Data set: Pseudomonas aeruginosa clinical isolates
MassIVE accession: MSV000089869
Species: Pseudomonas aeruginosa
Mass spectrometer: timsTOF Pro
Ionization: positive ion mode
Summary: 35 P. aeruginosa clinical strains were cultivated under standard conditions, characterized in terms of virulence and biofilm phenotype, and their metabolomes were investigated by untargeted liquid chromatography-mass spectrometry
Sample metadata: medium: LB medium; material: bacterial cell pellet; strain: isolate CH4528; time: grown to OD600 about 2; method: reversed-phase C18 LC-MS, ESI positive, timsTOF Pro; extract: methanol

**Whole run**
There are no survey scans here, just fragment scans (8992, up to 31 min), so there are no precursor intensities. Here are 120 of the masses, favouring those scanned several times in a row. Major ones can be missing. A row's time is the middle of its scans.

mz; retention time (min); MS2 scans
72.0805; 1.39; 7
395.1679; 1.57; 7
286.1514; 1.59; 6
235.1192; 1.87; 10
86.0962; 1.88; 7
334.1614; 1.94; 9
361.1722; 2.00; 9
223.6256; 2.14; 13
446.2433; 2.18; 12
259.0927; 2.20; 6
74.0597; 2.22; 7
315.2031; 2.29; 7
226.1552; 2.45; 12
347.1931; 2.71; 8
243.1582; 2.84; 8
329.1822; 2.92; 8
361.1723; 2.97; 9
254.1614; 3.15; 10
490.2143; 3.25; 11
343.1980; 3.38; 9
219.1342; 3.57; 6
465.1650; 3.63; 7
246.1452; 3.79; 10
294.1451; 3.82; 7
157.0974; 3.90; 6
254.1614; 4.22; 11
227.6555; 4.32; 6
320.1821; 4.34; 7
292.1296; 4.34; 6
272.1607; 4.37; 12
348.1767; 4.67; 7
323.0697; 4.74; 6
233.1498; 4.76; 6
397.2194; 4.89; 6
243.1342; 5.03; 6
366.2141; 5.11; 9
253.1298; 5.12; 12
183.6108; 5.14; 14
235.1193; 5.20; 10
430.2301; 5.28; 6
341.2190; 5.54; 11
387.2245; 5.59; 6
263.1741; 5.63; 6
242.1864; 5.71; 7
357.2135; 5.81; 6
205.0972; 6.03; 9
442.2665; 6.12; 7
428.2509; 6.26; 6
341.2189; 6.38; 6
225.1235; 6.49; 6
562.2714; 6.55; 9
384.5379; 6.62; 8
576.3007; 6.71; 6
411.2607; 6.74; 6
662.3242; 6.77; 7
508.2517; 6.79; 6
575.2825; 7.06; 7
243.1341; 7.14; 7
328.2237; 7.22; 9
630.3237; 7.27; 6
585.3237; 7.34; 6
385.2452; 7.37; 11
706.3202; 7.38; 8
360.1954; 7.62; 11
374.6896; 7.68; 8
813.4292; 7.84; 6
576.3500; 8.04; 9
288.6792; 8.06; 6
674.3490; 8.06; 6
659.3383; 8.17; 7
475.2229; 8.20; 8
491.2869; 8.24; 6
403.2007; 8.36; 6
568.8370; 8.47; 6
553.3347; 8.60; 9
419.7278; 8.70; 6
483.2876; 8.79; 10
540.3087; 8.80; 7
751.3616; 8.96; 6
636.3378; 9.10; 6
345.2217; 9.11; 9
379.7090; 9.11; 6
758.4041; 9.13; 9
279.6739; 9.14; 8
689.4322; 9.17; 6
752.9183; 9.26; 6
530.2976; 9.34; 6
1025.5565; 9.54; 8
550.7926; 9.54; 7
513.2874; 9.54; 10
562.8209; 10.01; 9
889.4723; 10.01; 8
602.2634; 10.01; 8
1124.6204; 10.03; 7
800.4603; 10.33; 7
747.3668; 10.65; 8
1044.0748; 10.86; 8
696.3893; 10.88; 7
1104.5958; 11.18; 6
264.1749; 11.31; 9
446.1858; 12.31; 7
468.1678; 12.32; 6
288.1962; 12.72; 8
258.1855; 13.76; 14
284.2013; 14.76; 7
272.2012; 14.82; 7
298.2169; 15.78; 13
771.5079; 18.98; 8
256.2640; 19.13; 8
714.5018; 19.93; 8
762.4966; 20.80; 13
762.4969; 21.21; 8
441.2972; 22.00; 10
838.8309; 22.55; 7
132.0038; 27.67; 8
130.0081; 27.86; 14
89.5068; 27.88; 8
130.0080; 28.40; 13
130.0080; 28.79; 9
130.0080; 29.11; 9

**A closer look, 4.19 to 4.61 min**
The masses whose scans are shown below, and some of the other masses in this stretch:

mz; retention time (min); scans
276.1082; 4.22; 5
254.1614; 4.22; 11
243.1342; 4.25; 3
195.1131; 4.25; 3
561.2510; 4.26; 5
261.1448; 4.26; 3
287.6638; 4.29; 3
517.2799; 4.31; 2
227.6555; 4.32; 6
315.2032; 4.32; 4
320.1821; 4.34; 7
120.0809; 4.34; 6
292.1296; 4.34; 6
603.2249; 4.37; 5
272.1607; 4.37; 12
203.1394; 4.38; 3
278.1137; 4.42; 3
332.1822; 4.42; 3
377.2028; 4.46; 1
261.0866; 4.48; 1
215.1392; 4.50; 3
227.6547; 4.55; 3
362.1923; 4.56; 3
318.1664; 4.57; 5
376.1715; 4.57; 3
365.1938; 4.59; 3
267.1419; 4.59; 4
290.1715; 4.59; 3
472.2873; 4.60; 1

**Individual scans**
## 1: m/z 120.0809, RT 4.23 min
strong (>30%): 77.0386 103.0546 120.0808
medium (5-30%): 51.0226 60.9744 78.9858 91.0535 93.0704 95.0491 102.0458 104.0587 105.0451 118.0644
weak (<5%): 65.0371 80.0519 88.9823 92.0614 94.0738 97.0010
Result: Mass differences fit NH3 to 103.0546, HCN to 93.0704. Ion formula C8H10N+; adduct and structure open. A better scan would help confirm this.

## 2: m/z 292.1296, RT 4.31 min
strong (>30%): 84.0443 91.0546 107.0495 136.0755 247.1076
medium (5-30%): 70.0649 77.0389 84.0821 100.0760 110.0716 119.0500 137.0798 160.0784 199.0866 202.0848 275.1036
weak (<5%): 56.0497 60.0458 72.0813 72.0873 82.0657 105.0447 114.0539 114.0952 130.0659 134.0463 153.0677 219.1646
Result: C14H18N3O4+; most likely C14H17N3O4 as [M+H]+. No structure assigned. Likely class: Carboxylic acids and derivatives.

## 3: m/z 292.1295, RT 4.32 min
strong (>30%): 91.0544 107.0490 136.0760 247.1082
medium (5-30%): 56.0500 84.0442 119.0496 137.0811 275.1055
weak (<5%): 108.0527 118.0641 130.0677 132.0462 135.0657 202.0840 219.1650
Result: Assigned ions: 247.1082 C13H15N2O3+, 136.0760 C8H10NO+, 119.0496 C8H7O+, 107.0490 C7H7O+, 91.0544 C7H7+, 84.0442 C4H6NO+. C14H18N3O4+; most likely C14H17N3O4 as [M+H]+. No structure assigned. Likely class: Carboxylic acids and derivatives.

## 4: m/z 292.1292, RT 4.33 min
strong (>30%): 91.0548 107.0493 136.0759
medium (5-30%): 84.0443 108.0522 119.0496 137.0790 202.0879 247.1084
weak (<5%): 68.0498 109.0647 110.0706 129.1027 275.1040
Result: Peaks explained: 136.0759 C8H10NO+, 107.0493 C7H7O+, 91.0548 C7H7+, 84.0443 C4H6NO+. C14H18N3O4+; most likely C14H17N3O4 as [M+H]+. No structure assigned. Likely class: Carboxylic acids and derivatives.

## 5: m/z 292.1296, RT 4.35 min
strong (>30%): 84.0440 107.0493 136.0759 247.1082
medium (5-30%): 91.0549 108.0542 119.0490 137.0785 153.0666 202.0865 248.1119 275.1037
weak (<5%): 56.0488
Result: Assigned product ions: 247.1082 C13H15N2O3+, 136.0759 C8H10NO+, 107.0493 C7H7O+. C14H18N3O4+; most likely C14H17N3O4 as [M+H]+. No structure assigned.

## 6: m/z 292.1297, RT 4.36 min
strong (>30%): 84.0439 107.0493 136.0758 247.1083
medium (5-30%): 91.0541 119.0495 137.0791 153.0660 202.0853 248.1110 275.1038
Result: Assigned product ions: 247.1083 C13H15N2O3+, 136.0758 C8H10NO+, 107.0493 C7H7O+, 84.0439 C4H6NO+. Ion formula C14H18N3O4+; adduct and structure open. Likely class: Carboxylic acids and derivatives.
Possible structures for C14H17N3O4 [M+H]+ (probability): NC(=O)CCC1NC(=O)C(Cc2ccc(O)cc2)NC1=O (in silico) (0.12); not listed (0.88)

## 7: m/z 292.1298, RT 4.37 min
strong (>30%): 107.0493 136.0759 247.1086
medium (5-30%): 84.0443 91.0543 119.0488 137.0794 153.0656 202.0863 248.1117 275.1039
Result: Ion formula C14H18N3O4+; adduct and structure open. Likely class: Carboxylic acids and derivatives.
Possible structures for C14H17N3O4 [M+H]+ (probability): NC(=O)CCC1NC(=O)C(Cc2ccc(O)cc2)NC1=O (in silico) (0.12); not listed (0.88)

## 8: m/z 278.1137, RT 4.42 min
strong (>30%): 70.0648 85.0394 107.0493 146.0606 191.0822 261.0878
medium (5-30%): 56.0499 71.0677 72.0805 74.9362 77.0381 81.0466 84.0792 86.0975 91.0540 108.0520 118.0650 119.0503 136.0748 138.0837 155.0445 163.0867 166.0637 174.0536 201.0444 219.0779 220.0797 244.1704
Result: C13H16N3O4+; most likely C13H15N3O4 as [M+H]+. No structure assigned.
Possible structures (probability): NC(=O)CC1NC(=O)C(Cc2ccc(O)cc2)NC1=O as [M+H]+ (in silico) (0.15); CC(=O)N1CC(=O)NC(=Cc2ccc(O)cc2)C1=O as [M+NH4]+ (0.06); not listed (0.79)

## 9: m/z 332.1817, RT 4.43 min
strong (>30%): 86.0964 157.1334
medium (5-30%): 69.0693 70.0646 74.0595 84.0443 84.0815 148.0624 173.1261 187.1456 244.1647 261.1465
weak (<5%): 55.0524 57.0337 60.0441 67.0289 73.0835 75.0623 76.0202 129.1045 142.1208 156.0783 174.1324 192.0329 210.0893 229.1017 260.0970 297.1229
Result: Assigned product ions: 157.1334 C8H17N2O+, 86.0964 C5H12N+. C14H26N3O6+; most likely C14H25N3O6 as [M+H]+. No structure assigned.
Possible structures for C14H25N3O6 [M+H]+ (probability): Ala-Ile-Glu, CCC(C)C(NC(=O)C(C)N)C(=O)NC(CCC(=O)O)C(=O)O (0.12); Ile-Ala-Glu, CCC(C)C(N)C(=O)NC(C)C(=O)NC(CCC(=O)O)C(=O)O (0.08); not listed (0.80)

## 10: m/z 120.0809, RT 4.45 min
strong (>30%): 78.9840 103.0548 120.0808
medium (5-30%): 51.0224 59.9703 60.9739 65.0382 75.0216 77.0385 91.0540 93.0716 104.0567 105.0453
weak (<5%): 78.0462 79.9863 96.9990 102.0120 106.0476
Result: Fragment formulas: 103.0548 C8H7+, 91.0540 C7H7+, 77.0385 C6H5+, 65.0382 C5H5+, 51.0224 C4H3+. Ion formula C8H10N+; adduct and structure open. Possibly formed in the source.

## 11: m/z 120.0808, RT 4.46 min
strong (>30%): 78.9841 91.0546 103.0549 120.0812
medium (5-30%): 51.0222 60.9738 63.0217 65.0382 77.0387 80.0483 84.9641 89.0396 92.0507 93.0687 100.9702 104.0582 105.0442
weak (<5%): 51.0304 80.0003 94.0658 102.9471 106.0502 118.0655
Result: Fragment formulas: 103.0549 C8H7+, 91.0546 C7H7+, 77.0387 C6H5+, 51.0222 C4H3+. Ion formula C8H10N+; adduct and structure open. Possibly formed in the source.

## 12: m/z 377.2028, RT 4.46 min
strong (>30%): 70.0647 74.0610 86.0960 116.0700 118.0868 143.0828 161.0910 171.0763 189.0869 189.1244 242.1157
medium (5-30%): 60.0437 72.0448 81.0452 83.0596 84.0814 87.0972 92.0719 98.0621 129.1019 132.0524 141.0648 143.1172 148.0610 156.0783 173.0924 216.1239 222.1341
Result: Small ions: 171.0763 C7H11N2O3+, 148.0610 C5H10NO4+, 118.0868 C5H12NO2+, 86.0960 C5H12N+, 70.0647 C4H8N+. Often a marker: 86.0960 (leucine or isoleucine immonium), 70.0647 (proline immonium); isomers are possible. No formula scored well. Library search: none.

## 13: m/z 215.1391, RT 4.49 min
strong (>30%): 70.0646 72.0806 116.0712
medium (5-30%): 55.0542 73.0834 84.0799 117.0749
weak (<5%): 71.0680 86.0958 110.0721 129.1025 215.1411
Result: Diagnostic: 72.0806 valine immonium, 70.0646 pyrrolinium (proline/pyrrolidine immonium). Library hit: Valylproline; C10H18N2O3; [M+H]+; C(N)(C(=O)N1CCCC1C(=O)O)C(C)C. Belongs to Carboxylic acids and derivatives.

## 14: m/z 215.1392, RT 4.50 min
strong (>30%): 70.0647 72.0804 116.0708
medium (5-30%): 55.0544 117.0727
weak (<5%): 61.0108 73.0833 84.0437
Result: Peaks explained: 116.0708 C5H10NO2+, 72.0804 C4H10N+, 70.0647 C4H8N+, 55.0544 C4H7+. [M+H]+, C10H18N2O3, CC(C)C(N)C(=O)N1CCCC1C(=O)O, Valylproline [level 2]. (Carboxylic acids and derivatives)

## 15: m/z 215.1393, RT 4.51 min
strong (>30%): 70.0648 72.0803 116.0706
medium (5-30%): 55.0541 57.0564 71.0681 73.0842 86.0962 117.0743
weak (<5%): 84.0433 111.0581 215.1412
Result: Diagnostic: 72.0803 valine immonium. Valylproline, C10H18N2O3, [M+H]+, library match (level 2). SMILES CC(C)C(N)C(=O)N1CCCC1C(=O)O. Belongs to Carboxylic acids and derivatives.

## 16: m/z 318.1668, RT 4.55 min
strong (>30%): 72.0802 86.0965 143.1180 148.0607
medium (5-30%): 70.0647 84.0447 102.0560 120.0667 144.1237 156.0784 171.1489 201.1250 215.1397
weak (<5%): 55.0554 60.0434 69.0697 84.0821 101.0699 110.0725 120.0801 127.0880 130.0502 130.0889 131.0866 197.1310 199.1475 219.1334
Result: Peaks explained: 143.1180 C7H15N2O+, 86.0965 C5H12N+, 72.0802 C4H10N+. C13H24N3O6+; most likely C13H23N3O6 as [M+H]+. No structure assigned. Likely class: Polypeptides.
Possible structures for C13H23N3O6 [M+H]+ (probability): Gly-Ile-Glu, CCC(C)C(NC(=O)CN)C(=O)NC(CCC(=O)O)C(=O)O (0.44); not listed (0.56)

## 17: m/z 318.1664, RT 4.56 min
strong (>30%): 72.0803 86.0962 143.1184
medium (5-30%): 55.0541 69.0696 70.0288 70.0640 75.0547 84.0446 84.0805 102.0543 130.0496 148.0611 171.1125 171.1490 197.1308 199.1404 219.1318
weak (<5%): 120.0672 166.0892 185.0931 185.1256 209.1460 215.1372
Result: C13H24N3O6+; most likely C13H23N3O6 as [M+H]+. No structure assigned. Likely class: Polypeptides.
Possible structures for C13H23N3O6 [M+H]+ (probability): Gly-Ile-Glu, CCC(C)C(NC(=O)CN)C(=O)NC(CCC(=O)O)C(=O)O (0.44); not listed (0.56)

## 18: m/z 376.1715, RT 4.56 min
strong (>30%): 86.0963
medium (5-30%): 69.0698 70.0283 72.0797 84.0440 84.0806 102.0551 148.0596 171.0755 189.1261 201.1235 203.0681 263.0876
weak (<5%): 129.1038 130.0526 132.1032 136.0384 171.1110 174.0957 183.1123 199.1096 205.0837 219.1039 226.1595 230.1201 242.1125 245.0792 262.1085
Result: C15H26N3O8+; most likely C15H25N3O8 as [M+H]+. No structure assigned.
Possible structures for C15H25N3O8 [M+H]+ (probability): Ile-Asp-Glu, CCC(C)C(N)C(=O)NC(CC(=O)O)C(=O)NC(CCC(=O)O)C(=O)O (0.23); Leu-Asp-Glu, CC(C)CC(N)C(=O)NC(CC(=O)O)C(=O)NC(CCC(=O)O)C(=O)O (0.04); not listed (0.73)

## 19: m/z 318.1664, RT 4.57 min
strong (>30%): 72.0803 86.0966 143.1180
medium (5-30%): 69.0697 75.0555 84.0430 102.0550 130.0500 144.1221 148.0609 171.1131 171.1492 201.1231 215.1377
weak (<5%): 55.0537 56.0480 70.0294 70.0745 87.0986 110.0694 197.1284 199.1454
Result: Fragment formulas: 143.1180 C7H15N2O+, 86.0966 C5H12N+, 72.0803 C4H10N+. C13H24N3O6+; most likely C13H23N3O6 as [M+H]+. No structure assigned. Likely class: Polypeptides.
Possible structures for C13H23N3O6 [M+H]+ (probability): Gly-Ile-Glu, CCC(C)C(NC(=O)CN)C(=O)NC(CCC(=O)O)C(=O)O (0.44); not listed (0.56)

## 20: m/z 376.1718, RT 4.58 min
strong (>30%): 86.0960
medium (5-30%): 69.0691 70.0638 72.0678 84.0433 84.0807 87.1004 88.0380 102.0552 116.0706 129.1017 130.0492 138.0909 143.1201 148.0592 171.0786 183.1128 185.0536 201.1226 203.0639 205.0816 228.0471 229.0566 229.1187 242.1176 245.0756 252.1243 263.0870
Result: Fragments: 263.0870 C9H15N2O7+, 86.0960 C5H12N+, 84.0807 C5H10N+. C15H26N3O8+; most likely C15H25N3O8 as [M+H]+. No structure assigned.
Possible structures for C15H25N3O8 [M+H]+ (probability): Ile-Asp-Glu, CCC(C)C(N)C(=O)NC(CC(=O)O)C(=O)NC(CCC(=O)O)C(=O)O (0.23); Leu-Asp-Glu, CC(C)CC(N)C(=O)NC(CC(=O)O)C(=O)NC(CCC(=O)O)C(=O)O (0.04); not listed (0.73)

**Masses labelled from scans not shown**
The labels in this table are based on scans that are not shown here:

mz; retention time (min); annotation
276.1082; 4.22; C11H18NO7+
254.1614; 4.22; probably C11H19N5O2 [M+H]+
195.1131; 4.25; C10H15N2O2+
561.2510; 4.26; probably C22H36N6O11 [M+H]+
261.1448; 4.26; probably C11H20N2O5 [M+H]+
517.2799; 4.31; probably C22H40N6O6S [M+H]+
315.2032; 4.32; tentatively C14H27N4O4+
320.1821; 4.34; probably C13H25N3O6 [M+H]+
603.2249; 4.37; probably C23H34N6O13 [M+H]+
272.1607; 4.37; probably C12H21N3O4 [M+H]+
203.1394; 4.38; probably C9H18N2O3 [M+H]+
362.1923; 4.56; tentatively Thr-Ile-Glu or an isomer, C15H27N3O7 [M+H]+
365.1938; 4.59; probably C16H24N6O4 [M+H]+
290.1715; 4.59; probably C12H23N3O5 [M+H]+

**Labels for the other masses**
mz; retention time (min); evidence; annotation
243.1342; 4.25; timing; probably [M+H-H2O]+ of the molecule that gives 261.1448 (C11H20N2O5)
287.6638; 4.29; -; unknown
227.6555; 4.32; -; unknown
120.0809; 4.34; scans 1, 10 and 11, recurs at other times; probably C8H10N+ (perhaps background, or a peak's tail)
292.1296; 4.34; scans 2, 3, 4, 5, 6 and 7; probably C14H17N3O4 [M+H]+
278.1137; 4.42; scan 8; probably C13H15N3O4 [M+H]+
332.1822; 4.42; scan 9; probably C14H25N3O6 [M+H]+
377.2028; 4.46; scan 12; unknown
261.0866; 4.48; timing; probably [M+H-NH3]+ of the molecule that gives 278.1137 (C13H15N3O4)
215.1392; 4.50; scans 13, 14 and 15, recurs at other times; putatively Valylproline, C10H18N2O3 [M+H]+ (perhaps background, or a peak's tail)
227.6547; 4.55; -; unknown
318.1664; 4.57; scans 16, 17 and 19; probably C13H23N3O6 [M+H]+
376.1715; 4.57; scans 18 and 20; probably C15H25N3O8 [M+H]+
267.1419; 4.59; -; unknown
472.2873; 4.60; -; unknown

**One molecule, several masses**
- At 4.26 min, 2 masses probably come from one molecule, C11H20N2O5: 261.1448 [M+H]+ and 243.1342 [M+H-H2O]+.
- At 4.42 min, 2 masses probably come from one molecule, C13H15N3O4: 278.1137 [M+H]+ and 261.0866 [M+H-NH3]+.